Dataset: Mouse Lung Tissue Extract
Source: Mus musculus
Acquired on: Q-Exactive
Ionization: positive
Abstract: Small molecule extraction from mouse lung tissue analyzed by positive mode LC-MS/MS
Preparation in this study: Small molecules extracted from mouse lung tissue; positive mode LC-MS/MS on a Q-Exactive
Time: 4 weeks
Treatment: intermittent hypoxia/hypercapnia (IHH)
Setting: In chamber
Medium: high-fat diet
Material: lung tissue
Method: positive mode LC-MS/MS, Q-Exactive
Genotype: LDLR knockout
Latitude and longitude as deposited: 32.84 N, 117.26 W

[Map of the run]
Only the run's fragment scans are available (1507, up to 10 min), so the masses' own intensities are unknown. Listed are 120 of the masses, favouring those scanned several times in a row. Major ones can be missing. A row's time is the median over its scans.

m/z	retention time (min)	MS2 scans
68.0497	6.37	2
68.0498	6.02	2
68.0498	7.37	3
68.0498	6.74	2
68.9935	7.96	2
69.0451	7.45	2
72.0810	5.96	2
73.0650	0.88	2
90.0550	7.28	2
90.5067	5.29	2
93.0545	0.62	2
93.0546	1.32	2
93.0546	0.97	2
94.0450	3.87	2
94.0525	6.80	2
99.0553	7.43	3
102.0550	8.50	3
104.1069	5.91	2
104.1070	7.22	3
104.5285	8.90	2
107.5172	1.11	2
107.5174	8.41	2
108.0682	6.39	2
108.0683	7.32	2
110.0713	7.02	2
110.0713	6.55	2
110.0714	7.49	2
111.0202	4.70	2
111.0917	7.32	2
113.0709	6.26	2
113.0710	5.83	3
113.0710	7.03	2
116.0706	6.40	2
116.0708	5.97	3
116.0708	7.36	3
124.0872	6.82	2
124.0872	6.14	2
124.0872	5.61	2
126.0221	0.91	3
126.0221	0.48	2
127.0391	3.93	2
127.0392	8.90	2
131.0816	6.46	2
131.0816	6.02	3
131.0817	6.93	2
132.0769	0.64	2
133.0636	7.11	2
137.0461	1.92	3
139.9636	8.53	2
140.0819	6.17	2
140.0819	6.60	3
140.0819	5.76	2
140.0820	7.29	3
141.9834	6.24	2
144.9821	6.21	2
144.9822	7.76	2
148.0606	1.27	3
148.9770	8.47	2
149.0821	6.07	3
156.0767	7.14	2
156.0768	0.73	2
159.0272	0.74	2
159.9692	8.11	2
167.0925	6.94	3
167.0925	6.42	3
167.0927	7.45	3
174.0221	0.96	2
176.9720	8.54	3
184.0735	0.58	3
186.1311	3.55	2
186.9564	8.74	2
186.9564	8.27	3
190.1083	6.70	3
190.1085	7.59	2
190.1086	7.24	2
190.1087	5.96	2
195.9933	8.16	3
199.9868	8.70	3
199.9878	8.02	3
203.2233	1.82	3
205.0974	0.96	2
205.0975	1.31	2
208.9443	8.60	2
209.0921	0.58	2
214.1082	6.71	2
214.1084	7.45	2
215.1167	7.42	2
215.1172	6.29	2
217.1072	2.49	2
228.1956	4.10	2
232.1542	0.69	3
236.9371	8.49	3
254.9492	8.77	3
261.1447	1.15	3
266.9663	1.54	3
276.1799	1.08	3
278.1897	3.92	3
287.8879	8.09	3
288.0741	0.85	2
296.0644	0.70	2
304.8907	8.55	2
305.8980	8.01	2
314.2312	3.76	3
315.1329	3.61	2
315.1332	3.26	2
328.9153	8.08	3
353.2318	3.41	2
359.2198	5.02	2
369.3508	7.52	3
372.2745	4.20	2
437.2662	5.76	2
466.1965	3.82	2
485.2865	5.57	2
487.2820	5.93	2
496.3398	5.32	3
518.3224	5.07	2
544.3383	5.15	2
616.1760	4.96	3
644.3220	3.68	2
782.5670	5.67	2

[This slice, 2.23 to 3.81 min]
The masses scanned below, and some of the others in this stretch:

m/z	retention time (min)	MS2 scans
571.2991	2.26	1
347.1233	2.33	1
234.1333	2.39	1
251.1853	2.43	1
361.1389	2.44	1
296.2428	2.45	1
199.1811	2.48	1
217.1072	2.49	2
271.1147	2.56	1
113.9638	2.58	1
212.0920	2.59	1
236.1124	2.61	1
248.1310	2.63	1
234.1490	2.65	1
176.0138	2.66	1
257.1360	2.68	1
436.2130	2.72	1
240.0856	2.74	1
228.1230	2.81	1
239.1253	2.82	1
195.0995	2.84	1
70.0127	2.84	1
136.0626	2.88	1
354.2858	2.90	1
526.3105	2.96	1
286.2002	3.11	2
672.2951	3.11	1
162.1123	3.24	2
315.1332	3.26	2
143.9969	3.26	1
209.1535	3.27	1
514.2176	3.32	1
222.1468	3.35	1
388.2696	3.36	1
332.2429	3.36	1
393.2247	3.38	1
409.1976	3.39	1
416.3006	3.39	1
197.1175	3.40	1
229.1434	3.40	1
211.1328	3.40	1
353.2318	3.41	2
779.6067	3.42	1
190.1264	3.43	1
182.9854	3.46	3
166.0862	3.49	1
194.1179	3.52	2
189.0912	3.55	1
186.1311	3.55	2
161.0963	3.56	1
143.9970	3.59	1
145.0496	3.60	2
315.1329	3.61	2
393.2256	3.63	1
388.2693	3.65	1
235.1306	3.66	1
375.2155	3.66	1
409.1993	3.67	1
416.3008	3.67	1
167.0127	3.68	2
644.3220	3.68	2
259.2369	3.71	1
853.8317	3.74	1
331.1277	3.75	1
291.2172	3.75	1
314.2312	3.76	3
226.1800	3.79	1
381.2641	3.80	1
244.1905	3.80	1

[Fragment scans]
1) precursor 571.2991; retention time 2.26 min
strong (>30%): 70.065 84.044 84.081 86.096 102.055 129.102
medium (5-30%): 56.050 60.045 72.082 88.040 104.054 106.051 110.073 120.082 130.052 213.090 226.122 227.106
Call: Fragments with one fitting formula: 102.055 C4H8NO2+, 86.096 C5H12N+, 84.081 C5H10N+, 84.044 C4H6NO+, 70.065 C4H8N+. Possible markers: 86.096 (leucine or isoleucine immonium), 84.081 (lysine or pipecolate immonium), 84.044 (glutamate or glutamine fragment). Ranked ion formulas (unconfirmed): C29H44N2NaO8+ 0.11.

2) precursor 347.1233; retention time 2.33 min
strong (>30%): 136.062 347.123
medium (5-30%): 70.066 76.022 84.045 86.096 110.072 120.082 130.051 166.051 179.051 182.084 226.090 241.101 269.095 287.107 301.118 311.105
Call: Losses from the precursor: CH2O2 to 301.118. Fragments with one fitting formula: 86.096 C5H12N+, 84.045 C4H6NO+, 70.066 C4H8N+. Possible markers: 86.096 (leucine or isoleucine immonium), 84.045 (glutamate or glutamine fragment), 70.066 (proline immonium).

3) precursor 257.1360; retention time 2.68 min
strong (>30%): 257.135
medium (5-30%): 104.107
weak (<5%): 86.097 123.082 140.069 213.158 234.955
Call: Fragments with one fitting formula: 104.107 C5H14NO+. Possible markers: 104.107 (choline).

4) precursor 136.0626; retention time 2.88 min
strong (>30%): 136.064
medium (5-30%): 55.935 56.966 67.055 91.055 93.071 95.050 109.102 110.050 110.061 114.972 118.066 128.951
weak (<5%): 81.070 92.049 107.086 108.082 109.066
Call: Fragments with one fitting formula: 95.050 C6H7O+, 92.049 C6H6N+, 91.055 C7H7+, 67.055 C5H7+. Possible markers: 91.055 (benzyl or tropylium).

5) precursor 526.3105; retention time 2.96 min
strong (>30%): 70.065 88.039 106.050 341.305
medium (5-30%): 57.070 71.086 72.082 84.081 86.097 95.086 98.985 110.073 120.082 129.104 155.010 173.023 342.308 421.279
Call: Probably LPS 18:0, C24H48NO9P, as [M+H]+. Estimated probability 0.86.

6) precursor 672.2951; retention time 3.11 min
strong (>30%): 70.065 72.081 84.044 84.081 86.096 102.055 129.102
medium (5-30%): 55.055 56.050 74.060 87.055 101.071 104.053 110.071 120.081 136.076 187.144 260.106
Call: Fragments with one fitting formula: 86.096 C5H12N+, 84.081 C5H10N+, 84.044 C4H6NO+, 72.081 C4H10N+, 70.065 C4H8N+. Possible markers: 86.096 (leucine or isoleucine immonium), 84.081 (lysine or pipecolate immonium), 84.044 (glutamate or glutamine fragment).

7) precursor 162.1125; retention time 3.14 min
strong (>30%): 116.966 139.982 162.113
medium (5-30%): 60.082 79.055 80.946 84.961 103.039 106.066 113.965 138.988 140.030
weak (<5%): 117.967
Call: Losses from the precursor: C3H9N to 103.039. The ion is C7H16NO3+. Some main peaks are unassigned, so the spectrum may be mixed.

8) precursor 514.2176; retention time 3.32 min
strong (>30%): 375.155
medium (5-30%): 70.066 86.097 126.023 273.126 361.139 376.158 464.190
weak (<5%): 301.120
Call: Fragments with one fitting formula: 86.097 C5H12N+, 70.066 C4H8N+.

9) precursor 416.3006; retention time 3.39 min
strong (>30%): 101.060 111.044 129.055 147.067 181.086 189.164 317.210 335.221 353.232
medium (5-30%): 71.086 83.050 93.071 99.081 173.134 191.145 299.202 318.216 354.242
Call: Ion formula probably C22H42NO6+. Estimated probability 0.82.

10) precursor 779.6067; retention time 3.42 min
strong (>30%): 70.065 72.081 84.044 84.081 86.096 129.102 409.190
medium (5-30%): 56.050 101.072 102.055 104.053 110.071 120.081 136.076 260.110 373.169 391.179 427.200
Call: Fragments with one fitting formula: 86.096 C5H12N+, 84.081 C5H10N+, 84.044 C4H6NO+, 72.081 C4H10N+, 70.065 C4H8N+. Possible markers: 86.096 (leucine or isoleucine immonium), 84.081 (lysine or pipecolate immonium), 84.044 (glutamate or glutamine fragment).

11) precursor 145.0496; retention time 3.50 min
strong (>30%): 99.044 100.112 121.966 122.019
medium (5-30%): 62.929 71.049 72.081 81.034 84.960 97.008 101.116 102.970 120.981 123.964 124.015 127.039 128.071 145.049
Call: Losses from the precursor: H2O to 127.039, CH2O2 to 99.044, C2H2O3 to 71.049. The ion is C6H9O4+. Some main peaks are unassigned, so the spectrum may be mixed.

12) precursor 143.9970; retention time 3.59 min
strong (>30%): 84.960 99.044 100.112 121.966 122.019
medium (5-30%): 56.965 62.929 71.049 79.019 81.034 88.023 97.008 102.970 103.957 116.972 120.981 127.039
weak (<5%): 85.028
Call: Reads as inorganic or metal-containing ion. This scan alone may not settle the call. Estimated probability 0.78.

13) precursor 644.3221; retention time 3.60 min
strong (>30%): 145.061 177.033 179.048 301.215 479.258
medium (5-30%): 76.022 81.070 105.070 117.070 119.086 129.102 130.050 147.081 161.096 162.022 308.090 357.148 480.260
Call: Likely formula C30H49N3O10S ([M+H]+, ion C30H50N3O10S+). Estimated probability 0.88.
Candidates for C30H49N3O10S [M+H]+, with the chance of each:
- CCCCCC=CCC(O)C(C=CC(O)CC=CCCCC(=O)O)SCC(NC(=O)CCC(N)C(=O)O)C(=O)NCC(=O)O, p=0.42
- hepoxilin A3-C (14R), CCCCCC(O)C(C=CC(O)CC=CCC=CCCCC(=O)O)SCC(NC(=O)CCC(N)C(=O)O)C(=O)NCC(=O)O, p=0.04
- S-(Prostaglanding A1)-glutathione, CCCCCC(O)C=CC1C(SCC(NC(=O)CCC(N)C(=O)O)C(=O)NCC(=O)O)CC(=O)C1CCCCCCC(=O)O, p=0.04
- 11,12-dihydro-(12R)-hydroxyleukotriene C4, CCCCCC=CCC(O)CC=CC=CC(SCC(NC(=O)CCC(N)C(=O)O)C(=O)NCC(=O)O)C(O)CCCC(=O)O, p=0.04
- something else, p=0.46

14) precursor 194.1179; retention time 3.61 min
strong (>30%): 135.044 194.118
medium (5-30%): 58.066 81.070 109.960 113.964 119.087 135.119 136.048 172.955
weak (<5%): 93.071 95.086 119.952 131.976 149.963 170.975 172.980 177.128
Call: Losses from the precursor: C3H9N to 135.044. Likely formula C11H15NO2 ([M+H]+, ion C11H16NO2+). This scan alone may not settle the call. Estimated probability 0.82.

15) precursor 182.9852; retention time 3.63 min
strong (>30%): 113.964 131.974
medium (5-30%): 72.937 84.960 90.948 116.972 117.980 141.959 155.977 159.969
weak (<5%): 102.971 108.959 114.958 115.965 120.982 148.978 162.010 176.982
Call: Reads as inorganic or metal-containing ion. Estimated probability 0.80.

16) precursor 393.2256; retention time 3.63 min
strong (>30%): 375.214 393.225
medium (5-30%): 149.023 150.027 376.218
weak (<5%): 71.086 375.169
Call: Losses from the precursor: H2O to 375.214. Tentatively 6-keto-PGF1a, CCCCCC(O)C=CC1C(O)CC(O)C1CC(=O)CCCCC(=O)O (C20H34O6, [M+Na]+). Estimated probability 0.62. Class: Fatty Acyls.
Candidates for C20H34O6 [M+Na]+, with the chance of each:
- 6-keto-PGF1a, CCCCCC(O)C=CC1C(O)CC(O)C1CC(=O)CCCCC(=O)O, p=0.62
- TXB2, CCCCCC(O)C=CC1OC(O)CC(O)C1CC=CCCCC(=O)O, p=0.12
- 19R-Hydroxy-PGE1, CC(O)CCCC(O)C=CC1C(O)CC(=O)C1CCCCCCC(=O)O, p=0.06
- something else, p=0.20

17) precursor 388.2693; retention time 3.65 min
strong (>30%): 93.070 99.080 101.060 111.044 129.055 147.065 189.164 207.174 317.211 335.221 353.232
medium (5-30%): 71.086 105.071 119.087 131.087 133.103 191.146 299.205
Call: Comes out with scan 16, and the two masses fit one molecule, C20H34O6, as [M+Na]+ there and [M+NH4]+ here. Going by this scan only: Losses from the precursor: H2O + NH3 to 353.232. Tentatively 6,15-diketo-13,14-dihydroprostaglandinf1alpha, CCCCCC(=O)CCC1C(O)CC(O)C1CC(=O)CCCCC(=O)O (C20H34O6, [M+NH4]+). Estimated probability 0.63. Class: Fatty Acyls.
Candidates for C20H34O6 [M+NH4]+, with the chance of each:
- 6,15-diketo-13,14-dihydroprostaglandinf1alpha, CCCCCC(=O)CCC1C(O)CC(O)C1CC(=O)CCCCC(=O)O, p=0.63
- something else, p=0.37

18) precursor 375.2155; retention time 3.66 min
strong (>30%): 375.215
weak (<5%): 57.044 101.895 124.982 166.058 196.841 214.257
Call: Ion formula probably C22H31O5+. This scan alone may not settle the call.

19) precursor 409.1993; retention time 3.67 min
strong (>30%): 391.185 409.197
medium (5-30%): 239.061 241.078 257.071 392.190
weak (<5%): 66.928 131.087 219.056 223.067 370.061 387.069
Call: Comes out with scan 16, and the two masses fit one molecule, C20H34O6, as [M+Na]+ there and [M+K]+ here. From this scan alone: Ion formula probably C23H30NaO5+. This scan alone may not settle the call.

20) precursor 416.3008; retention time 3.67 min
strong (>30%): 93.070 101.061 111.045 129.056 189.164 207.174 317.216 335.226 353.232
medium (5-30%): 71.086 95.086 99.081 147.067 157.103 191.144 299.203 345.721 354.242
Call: Likely formula C22H38O6 ([M+NH4]+, ion C22H42NO6+). Estimated probability 0.82.
Candidates for C22H38O6 [M+NH4]+, with the chance of each:
- CCCCCC(=O)CCC1C(O)CC(O)C1CC(=O)CCCCC(=O)OCC (in silico), p=0.06
- CCCCCC(=O)CCC1C(OCC)CC(O)C1CC(=O)CCCCC(=O)O (in silico), p=0.04
- something else, p=0.90

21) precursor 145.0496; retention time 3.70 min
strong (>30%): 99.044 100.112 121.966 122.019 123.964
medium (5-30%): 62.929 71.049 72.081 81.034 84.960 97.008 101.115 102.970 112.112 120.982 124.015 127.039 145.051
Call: Losses from the precursor: H2O to 127.039, CH2O2 to 99.044, C2H2O3 to 71.049. The ion is C6H9O4+. Some main peaks are unassigned, so the spectrum may be mixed.

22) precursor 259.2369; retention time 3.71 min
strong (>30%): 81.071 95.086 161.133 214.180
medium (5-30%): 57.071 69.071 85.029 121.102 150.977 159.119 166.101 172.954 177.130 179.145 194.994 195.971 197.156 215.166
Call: Losses from the precursor: C2H7N to 214.180. Ion formula probably C14H31N2O2+. Estimated probability 0.65.

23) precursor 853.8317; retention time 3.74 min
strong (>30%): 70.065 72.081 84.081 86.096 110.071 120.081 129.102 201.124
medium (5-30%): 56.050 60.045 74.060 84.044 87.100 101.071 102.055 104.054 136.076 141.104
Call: Fragments with one fitting formula: 120.081 C8H10N+, 86.096 C5H12N+, 84.081 C5H10N+, 72.081 C4H10N+, 70.065 C4H8N+. Possible markers: 120.081 (phenylalanine immonium), 86.096 (leucine or isoleucine immonium), 84.081 (lysine or pipecolate immonium).

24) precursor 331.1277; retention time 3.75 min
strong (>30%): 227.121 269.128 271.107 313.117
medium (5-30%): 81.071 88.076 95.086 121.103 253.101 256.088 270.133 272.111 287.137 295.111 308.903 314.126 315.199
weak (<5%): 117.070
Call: Losses from the precursor: H2O to 313.117, CO2 to 287.137, C2H4O2 to 271.107. Ion formula probably C17H19N2O5+. This spectrum alone may not be enough to confirm it. Estimated probability 0.67.

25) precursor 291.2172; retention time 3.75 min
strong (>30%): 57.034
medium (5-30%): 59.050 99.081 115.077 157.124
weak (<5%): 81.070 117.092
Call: Tentatively C=CCOCC(C)OCC(C)OCC(C)OCC(C)O or a related isomer (C15H30O5, [M+H]+). Estimated probability 0.51.
Candidates for C15H30O5 [M+H]+, with the chance of each:
- C=CCOCC(C)OCC(C)OCC(C)OCC(C)O, p=0.40
- 2-[2-[2-(2-prop-2-enoxypropoxy)propoxy]propoxy]propan-1-ol, C=CCOC(C)COC(C)COC(C)COC(C)CO, p=0.18
- something else, p=0.42

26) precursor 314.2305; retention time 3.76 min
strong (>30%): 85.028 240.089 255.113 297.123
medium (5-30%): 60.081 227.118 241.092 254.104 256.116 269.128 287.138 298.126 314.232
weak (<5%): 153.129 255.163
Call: Ion formula probably C17H32NO4+. This scan alone may not settle the call. Some main peaks are unassigned, so the spectrum may be mixed.

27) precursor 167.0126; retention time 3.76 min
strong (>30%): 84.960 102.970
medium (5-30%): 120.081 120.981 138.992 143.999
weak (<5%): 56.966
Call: Reads as inorganic or metal-containing ion. Estimated probability 0.80.

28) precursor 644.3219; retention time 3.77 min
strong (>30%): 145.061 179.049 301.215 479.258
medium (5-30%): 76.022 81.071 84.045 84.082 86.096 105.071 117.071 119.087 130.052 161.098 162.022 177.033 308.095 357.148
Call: Likely formula C30H49N3O10S ([M+H]+, ion C30H50N3O10S+). Estimated probability 0.88. Class: Carboxylic acids and derivatives.
Candidates for C30H49N3O10S [M+H]+, with the chance of each:
- CCCCCC=CCC(O)C(C=CC(O)CC=CCCCC(=O)O)SCC(NC(=O)CCC(N)C(=O)O)C(=O)NCC(=O)O, p=0.42
- hepoxilin A3-C (14R), CCCCCC(O)C(C=CC(O)CC=CCC=CCCCC(=O)O)SCC(NC(=O)CCC(N)C(=O)O)C(=O)NCC(=O)O, p=0.04
- S-(Prostaglanding A1)-glutathione, CCCCCC(O)C=CC1C(SCC(NC(=O)CCC(N)C(=O)O)C(=O)NCC(=O)O)CC(=O)C1CCCCCCC(=O)O, p=0.04
- 11,12-dihydro-(12R)-hydroxyleukotriene C4, CCCCCC=CCC(O)CC=CC=CC(SCC(NC(=O)CCC(N)C(=O)O)C(=O)NCC(=O)O)C(O)CCCC(=O)O, p=0.04
- something else, p=0.46

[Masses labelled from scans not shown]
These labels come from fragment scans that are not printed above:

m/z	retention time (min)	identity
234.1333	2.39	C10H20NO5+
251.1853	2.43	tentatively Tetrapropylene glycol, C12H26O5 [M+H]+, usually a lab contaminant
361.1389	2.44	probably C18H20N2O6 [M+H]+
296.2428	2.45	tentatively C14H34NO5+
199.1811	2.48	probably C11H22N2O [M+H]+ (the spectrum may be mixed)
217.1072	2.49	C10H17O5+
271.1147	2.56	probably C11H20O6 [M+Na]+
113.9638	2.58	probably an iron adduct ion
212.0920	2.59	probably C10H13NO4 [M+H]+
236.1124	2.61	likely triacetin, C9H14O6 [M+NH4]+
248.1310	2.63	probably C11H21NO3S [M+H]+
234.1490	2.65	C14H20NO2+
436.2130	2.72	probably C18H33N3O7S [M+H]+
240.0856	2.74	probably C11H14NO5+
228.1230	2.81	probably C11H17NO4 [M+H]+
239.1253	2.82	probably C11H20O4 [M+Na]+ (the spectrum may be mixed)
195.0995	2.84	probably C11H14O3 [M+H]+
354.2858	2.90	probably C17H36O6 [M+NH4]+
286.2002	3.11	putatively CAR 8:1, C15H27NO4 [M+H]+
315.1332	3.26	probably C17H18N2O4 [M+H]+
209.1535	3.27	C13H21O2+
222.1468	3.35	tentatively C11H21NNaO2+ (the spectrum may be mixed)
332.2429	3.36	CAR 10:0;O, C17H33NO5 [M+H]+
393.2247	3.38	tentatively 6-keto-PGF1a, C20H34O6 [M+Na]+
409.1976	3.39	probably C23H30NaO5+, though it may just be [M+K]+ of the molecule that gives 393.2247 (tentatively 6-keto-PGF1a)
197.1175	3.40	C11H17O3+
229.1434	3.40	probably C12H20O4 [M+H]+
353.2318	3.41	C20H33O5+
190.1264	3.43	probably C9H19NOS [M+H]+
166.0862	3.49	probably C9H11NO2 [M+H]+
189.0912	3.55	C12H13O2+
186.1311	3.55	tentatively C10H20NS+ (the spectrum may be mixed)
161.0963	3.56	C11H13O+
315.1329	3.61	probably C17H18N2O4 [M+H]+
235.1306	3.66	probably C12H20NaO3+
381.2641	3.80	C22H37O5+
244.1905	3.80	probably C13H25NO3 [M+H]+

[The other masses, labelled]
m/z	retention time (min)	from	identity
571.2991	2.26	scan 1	no label
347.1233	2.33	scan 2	no label
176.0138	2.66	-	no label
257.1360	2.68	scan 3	no label
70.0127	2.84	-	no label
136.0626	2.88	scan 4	no label
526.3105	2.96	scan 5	likely LPS 18:0, C24H48NO9P [M+H]+
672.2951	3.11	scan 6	no label
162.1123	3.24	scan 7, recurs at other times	probably C7H16NO3+ (the spectrum may be mixed) (perhaps background, or a peak's tail)
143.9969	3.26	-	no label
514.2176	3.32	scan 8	no label
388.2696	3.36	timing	probably [M+NH4]+ of the molecule that gives 393.2247 (tentatively 6-keto-PGF1a)
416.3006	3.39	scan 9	tentatively C22H42NO6+
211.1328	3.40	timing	probably [M+H-H2O]+ of the molecule that gives 229.1434 (C12H20O4)
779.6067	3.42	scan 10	no label
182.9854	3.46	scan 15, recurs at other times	probably an inorganic or metal-containing ion (perhaps background, or a peak's tail)
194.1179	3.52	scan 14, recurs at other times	probably C11H15NO2 [M+H]+ (perhaps background, or a peak's tail)
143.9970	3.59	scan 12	probably an inorganic or metal-containing ion
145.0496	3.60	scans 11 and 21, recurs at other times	probably C6H9O4+ (the spectrum may be mixed) (perhaps background, or a peak's tail)
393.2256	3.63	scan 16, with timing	tentatively 6-keto-PGF1a, C20H34O6 [M+Na]+, though it may just be [M+Na]+ of the molecule that gives 388.2693 (C20H34O6)
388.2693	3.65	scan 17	tentatively 6,15-diketo-13,14-dihydroprostaglandinf1alpha, C20H34O6 [M+NH4]+
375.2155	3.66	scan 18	tentatively C22H31O5+
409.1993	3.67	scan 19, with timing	tentatively C23H30NaO5+, though it may just be [M+K]+ of the molecule that gives 388.2693 (C20H34O6)
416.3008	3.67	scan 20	probably C22H38O6 [M+NH4]+
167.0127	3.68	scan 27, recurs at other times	probably an inorganic or metal-containing ion (perhaps background, or a peak's tail)
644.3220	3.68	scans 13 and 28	probably C30H49N3O10S [M+H]+
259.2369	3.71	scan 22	tentatively C14H31N2O2+
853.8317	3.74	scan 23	no label
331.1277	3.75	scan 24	tentatively C17H19N2O5+
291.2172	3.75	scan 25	tentatively C=CCOCC(C)OCC(C)OCC(C)OCC(C)O or an isomer, C15H30O5 [M+H]+, usually a lab contaminant
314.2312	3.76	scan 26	tentatively C17H32NO4+ (the spectrum may be mixed)
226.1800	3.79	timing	probably [M+H-H2O]+ of the molecule that gives 244.1905 (C13H25NO3)

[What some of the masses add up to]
- At 3.38 min, 2 masses probably come from one molecule, tentatively 6-keto-PGF1a (C20H34O6): 393.2247 [M+Na]+ and 388.2696 [M+NH4]+.
- At 3.40 min, 2 masses probably come from one molecule, C12H20O4: 229.1434 [M+H]+ and 211.1328 [M+H-H2O]+.
- At 3.80 min, 2 masses probably come from one molecule, C13H25NO3: 244.1905 [M+H]+ and 226.1800 [M+H-H2O]+.